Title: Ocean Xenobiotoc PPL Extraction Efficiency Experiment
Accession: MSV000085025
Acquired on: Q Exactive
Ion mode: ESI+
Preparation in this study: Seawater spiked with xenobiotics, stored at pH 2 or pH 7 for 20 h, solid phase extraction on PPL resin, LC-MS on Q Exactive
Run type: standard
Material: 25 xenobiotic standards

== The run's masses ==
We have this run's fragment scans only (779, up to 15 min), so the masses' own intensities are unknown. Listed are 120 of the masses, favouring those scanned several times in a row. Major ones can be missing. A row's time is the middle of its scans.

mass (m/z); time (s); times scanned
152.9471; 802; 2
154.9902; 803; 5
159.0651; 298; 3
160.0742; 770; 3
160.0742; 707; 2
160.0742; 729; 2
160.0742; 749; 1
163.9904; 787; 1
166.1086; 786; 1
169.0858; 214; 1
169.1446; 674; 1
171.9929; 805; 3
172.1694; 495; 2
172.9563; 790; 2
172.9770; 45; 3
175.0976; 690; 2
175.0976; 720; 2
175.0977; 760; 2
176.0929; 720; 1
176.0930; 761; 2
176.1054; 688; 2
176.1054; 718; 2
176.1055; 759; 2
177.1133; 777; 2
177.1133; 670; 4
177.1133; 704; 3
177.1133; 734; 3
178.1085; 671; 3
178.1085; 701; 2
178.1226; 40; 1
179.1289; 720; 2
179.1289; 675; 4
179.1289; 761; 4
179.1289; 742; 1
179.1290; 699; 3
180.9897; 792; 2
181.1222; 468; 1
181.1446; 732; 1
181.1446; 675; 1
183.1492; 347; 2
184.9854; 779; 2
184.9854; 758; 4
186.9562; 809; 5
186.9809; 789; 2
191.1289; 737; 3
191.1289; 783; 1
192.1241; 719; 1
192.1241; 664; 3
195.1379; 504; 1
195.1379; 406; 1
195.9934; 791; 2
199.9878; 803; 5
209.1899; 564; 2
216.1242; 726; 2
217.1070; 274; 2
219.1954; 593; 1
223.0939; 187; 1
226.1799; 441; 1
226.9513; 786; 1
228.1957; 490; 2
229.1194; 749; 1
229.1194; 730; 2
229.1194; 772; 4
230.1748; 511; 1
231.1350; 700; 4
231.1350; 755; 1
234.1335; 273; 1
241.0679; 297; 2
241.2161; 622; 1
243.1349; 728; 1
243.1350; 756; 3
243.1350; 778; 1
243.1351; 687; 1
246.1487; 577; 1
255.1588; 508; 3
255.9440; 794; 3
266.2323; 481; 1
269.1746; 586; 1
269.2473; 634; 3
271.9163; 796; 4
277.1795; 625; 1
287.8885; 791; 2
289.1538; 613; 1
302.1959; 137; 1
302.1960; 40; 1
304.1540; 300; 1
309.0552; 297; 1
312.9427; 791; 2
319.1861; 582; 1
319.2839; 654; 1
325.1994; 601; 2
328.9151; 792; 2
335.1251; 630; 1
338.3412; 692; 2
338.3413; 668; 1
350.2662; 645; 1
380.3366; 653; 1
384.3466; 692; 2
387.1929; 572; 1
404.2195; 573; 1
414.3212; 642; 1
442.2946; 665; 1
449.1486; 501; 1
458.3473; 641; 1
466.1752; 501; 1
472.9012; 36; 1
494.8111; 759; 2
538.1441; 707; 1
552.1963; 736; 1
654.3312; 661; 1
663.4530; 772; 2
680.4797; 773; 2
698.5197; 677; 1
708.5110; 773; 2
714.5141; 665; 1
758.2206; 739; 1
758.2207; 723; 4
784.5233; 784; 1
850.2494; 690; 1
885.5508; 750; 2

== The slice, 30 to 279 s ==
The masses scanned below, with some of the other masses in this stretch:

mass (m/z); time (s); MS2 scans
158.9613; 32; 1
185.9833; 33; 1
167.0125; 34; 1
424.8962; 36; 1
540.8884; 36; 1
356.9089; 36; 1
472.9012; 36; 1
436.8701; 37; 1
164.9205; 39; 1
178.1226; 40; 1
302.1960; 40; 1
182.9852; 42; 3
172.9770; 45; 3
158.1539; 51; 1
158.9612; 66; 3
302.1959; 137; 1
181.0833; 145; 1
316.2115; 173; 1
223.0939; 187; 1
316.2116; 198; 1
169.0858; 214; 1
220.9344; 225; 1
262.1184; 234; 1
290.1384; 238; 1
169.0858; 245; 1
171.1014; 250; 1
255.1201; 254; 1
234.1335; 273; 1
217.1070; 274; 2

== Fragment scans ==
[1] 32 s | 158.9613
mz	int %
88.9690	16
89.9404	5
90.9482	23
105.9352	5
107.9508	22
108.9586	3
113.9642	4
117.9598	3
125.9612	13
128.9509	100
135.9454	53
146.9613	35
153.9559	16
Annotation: Likely salt cluster ion.

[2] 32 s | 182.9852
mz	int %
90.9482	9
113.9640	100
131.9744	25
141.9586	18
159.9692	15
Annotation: Likely inorganic or metal-containing ion.

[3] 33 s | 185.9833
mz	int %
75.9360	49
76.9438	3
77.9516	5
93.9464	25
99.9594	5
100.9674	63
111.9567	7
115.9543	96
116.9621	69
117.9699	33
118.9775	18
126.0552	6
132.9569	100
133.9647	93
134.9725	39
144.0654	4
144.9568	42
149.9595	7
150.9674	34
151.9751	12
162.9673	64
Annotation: Likely inorganic or metal-containing ion.

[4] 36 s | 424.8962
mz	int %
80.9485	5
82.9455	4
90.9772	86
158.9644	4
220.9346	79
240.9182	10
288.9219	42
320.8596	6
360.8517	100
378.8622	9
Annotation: Likely inorganic or metal-containing ion.

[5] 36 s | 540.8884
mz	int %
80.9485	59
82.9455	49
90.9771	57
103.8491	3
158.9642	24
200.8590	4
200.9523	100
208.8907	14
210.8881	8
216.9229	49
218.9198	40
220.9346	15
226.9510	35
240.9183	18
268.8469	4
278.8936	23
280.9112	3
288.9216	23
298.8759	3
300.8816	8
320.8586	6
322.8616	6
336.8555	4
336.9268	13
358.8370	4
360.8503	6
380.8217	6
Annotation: Likely inorganic or metal-containing ion.

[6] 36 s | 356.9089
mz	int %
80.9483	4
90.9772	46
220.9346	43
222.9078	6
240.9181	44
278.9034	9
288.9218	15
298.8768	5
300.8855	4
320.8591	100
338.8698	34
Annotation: Likely inorganic or metal-containing ion.

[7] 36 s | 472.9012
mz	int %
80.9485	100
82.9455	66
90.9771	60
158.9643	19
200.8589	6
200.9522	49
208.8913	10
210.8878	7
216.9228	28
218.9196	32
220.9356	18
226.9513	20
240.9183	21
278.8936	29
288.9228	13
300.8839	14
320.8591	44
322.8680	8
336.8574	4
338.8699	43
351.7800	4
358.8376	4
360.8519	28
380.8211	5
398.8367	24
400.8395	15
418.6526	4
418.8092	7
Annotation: Likely inorganic or metal-containing ion.

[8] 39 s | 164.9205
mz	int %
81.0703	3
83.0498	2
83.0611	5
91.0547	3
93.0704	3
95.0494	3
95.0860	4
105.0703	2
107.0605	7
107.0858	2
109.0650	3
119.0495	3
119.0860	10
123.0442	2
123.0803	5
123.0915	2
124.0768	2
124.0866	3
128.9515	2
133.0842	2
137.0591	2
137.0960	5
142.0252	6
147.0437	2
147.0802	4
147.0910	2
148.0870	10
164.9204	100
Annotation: Unknown.

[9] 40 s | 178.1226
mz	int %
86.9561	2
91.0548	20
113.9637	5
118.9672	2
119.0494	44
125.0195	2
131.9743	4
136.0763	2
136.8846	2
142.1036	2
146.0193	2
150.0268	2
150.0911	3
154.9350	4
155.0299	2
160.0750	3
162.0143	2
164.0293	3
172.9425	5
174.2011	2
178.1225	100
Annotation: The ion is C11H16NO+. This scan alone may not settle the call.
Peak assignments: 178.1225 precursor; 150.0911 C9H12NO+ (C2H4 lost); 119.0494 C8H7O+ (C3H9N lost); 91.0548 C7H7+ (C4H9NO lost)

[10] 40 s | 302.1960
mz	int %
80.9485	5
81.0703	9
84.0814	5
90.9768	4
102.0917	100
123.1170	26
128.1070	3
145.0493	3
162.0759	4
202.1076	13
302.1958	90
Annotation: Tentatively CC1(C)CC(OC(=O)CCC(=O)O)CC(C)(C)N1CCO or a related isomer (C15H27NO5, [M+H]+).
Peak assignments: 302.1958 precursor; 202.1076 C9H16NO4+; 162.0759 C6H12NO4+; 123.1170 C9H15+; 102.0917 C5H12NO+; 84.0814 C5H10N+; 81.0703 C6H9+

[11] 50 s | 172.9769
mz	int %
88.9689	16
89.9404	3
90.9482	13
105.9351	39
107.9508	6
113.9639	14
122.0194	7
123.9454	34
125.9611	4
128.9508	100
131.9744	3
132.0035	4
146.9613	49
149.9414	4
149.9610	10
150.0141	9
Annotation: Likely inorganic or metal-containing ion.

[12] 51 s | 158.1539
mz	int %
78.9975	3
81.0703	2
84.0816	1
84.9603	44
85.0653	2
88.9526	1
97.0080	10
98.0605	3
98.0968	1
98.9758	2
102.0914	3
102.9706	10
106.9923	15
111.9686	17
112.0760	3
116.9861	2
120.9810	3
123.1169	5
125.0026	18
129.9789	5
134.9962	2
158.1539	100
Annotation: Ion formula probably C9H20NO+. The call may need more than this one scan. Much of the strong signal is not assigned to this ion.

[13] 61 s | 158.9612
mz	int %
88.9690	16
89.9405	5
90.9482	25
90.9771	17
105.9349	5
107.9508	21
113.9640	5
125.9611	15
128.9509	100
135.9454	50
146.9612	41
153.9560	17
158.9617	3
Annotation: Likely inorganic or metal-containing ion.

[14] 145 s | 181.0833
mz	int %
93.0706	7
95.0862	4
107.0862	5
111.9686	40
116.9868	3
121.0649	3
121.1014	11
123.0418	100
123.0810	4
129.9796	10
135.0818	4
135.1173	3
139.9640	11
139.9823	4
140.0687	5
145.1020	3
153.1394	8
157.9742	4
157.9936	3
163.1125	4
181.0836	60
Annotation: Ion formula probably C8H14NaO3+.
Peak assignments: 181.0836 precursor; 123.0418 C5H8NaO2+ (C3H6O lost); 107.0862 C8H11+; 95.0862 C7H11+ (CH3NaO3 lost); 93.0706 C7H9+
Chance of each structure for C8H14O3 [M+Na]+: 31% 1-hydroxypropyl 2-methylbut-2-enoate, CC=C(C)C(=O)OC(O)CC; 12% 1-hydroxypropyl 3-methylbut-2-enoate, CCC(O)OC(=O)C=C(C)C; 57% other

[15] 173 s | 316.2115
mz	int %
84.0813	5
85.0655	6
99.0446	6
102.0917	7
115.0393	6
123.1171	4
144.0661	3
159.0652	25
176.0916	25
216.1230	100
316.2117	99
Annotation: [M+H]+ of C16H29NO5; best candidate, uncertain: COC(=O)CCC(=O)OCCN1C(C)(C)CC(O)CC1(C)C.
Peak assignments: 316.2117 precursor; 216.1230 C10H18NO4+; 176.0916 C7H14NO4+; 159.0652 C7H11O4+; 123.1171 C9H15+; 115.0393 C5H7O3+; 102.0917 C5H12NO+; 99.0446 C5H7O2+; 85.0655 C5H9O+; 84.0813 C5H10N+
Chance of each structure for C16H29NO5 [M+H]+: 66% COC(=O)CCC(=O)OCCN1C(C)(C)CC(O)CC1(C)C; 6% C=C(CC(=O)OC)OOCCN1C(C)(C)CC(O)CC1(C)C; 3% COC(=O)CCC(=O)OCCN1C(C)(C)CCC(O)C1(C)C; 25% other

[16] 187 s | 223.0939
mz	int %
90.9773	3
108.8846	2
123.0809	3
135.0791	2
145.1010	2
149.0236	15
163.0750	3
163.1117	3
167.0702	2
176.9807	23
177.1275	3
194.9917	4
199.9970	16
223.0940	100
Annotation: Ion formula probably C10H16NaO4+.

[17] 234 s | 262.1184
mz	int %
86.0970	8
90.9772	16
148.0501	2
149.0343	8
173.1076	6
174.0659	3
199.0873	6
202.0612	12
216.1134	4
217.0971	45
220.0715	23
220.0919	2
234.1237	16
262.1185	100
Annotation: [M+H]+ of C13H15N3O3, probably Imazapyr, CC(C)C1(C)NC(c2ncccc2C(=O)O)=NC1=O. Class: Carboxylic acids and derivatives.
Peak assignments: 262.1185 precursor; 234.1237 C12H16N3O2+ (CO lost); 220.0715 C10H10N3O3+ (C3H6 lost); 217.0971 C12H13N2O2+ (CH3NO lost); 216.1134 C12H14N3O+ (CH2O2 lost); 202.0612 C10H8N3O2+ (C3H8O lost); 199.0873 C12H11N2O+ (CH5NO2 lost); 174.0659 C9H8N3O+ (C4H8O2 lost); 173.1076 C11H13N2+ (C2H3NO3 lost); 149.0343 C7H5N2O2+; 86.0970 C5H12N+
Chance of each structure for C13H15N3O3 [M+H]+: 85% Imazapyr, CC(C)C1(C)NC(c2ncccc2C(=O)O)=NC1=O; 15% other

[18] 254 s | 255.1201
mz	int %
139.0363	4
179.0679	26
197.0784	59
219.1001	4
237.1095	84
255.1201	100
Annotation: Likely formula C11H20O5 ([M+Na]+, ion C11H20NaO5+).
Peak assignments: 255.1201 precursor; 237.1095 C11H18NaO4+ (H2O lost); 197.0784 C8H14NaO4+ (C3H6O lost); 179.0679 C8H12NaO3+ (C3H8O2 lost); 139.0363 C5H8NaO3+

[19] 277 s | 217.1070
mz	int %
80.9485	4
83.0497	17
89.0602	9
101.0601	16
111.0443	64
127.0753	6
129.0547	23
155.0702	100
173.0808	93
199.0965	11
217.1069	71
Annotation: [M+H]+ of C10H16O5; best candidate, uncertain: Lactone G (AA-DEG), O=C1CCCCC(=O)OCCOCCO1.
Peak assignments: 217.1069 precursor; 199.0965 C10H15O4+ (H2O lost); 173.0808 C8H13O4+ (C2H4O lost); 155.0702 C8H11O3+ (C2H6O2 lost); 129.0547 C6H9O3+ (C4H8O2 lost); 127.0753 C7H11O2+ (C3H6O3 lost); 111.0443 C6H7O2+; 101.0601 C5H9O2+; 89.0602 C4H9O2+; 83.0497 C5H7O+
Chance of each structure for C10H16O5 [M+H]+: 63% Lactone G (AA-DEG), O=C1CCCCC(=O)OCCOCCO1; 37% other

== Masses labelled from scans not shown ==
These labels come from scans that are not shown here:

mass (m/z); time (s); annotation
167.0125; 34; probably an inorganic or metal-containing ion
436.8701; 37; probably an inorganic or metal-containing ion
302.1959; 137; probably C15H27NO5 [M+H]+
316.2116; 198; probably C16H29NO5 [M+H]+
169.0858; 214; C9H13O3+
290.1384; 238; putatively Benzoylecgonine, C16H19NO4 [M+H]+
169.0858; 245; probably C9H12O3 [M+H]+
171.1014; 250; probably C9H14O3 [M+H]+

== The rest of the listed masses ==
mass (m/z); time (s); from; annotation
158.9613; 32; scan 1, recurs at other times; probably a salt cluster ion (perhaps background, or a peak's tail)
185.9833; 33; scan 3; probably an inorganic or metal-containing ion
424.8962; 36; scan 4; probably an inorganic or metal-containing ion
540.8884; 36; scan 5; probably an inorganic or metal-containing ion
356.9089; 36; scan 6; probably an inorganic or metal-containing ion
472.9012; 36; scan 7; probably an inorganic or metal-containing ion
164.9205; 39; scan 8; not assigned
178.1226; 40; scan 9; probably C11H16NO+
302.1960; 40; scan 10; tentatively CC1(C)CC(OC(=O)CCC(=O)O)CC(C)(C)N1CCO or an isomer, C15H27NO5 [M+H]+, usually a lab contaminant
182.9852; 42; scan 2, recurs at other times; probably an inorganic or metal-containing ion (perhaps background, or a peak's tail)
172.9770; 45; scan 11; probably an inorganic or metal-containing ion
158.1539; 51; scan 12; tentatively C9H20NO+ (the spectrum may be mixed)
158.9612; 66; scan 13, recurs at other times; probably an inorganic or metal-containing ion (perhaps background, or a peak's tail)
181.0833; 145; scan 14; tentatively C8H14NaO3+
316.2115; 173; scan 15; tentatively COC(=O)CCC(=O)OCCN1C(C)(C)CC(O)CC1(C)C, C16H29NO5 [M+H]+, usually a lab contaminant
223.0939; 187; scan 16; tentatively C10H16NaO4+
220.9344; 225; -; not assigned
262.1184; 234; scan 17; likely Imazapyr, C13H15N3O3 [M+H]+
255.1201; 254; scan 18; probably C11H20O5 [M+Na]+
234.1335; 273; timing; probably [M+NH4]+ of the molecule that gives 217.1070 (tentatively Lactone G (AA-DEG)), usually a lab contaminant
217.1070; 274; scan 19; tentatively Lactone G (AA-DEG), C10H16O5 [M+H]+, usually a lab contaminant

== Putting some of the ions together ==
- At 274 s, 2 masses probably come from one molecule, tentatively Lactone G (AA-DEG) (C10H16O5), usually a lab contaminant: 217.1070 [M+H]+ and 234.1335 [M+NH4]+.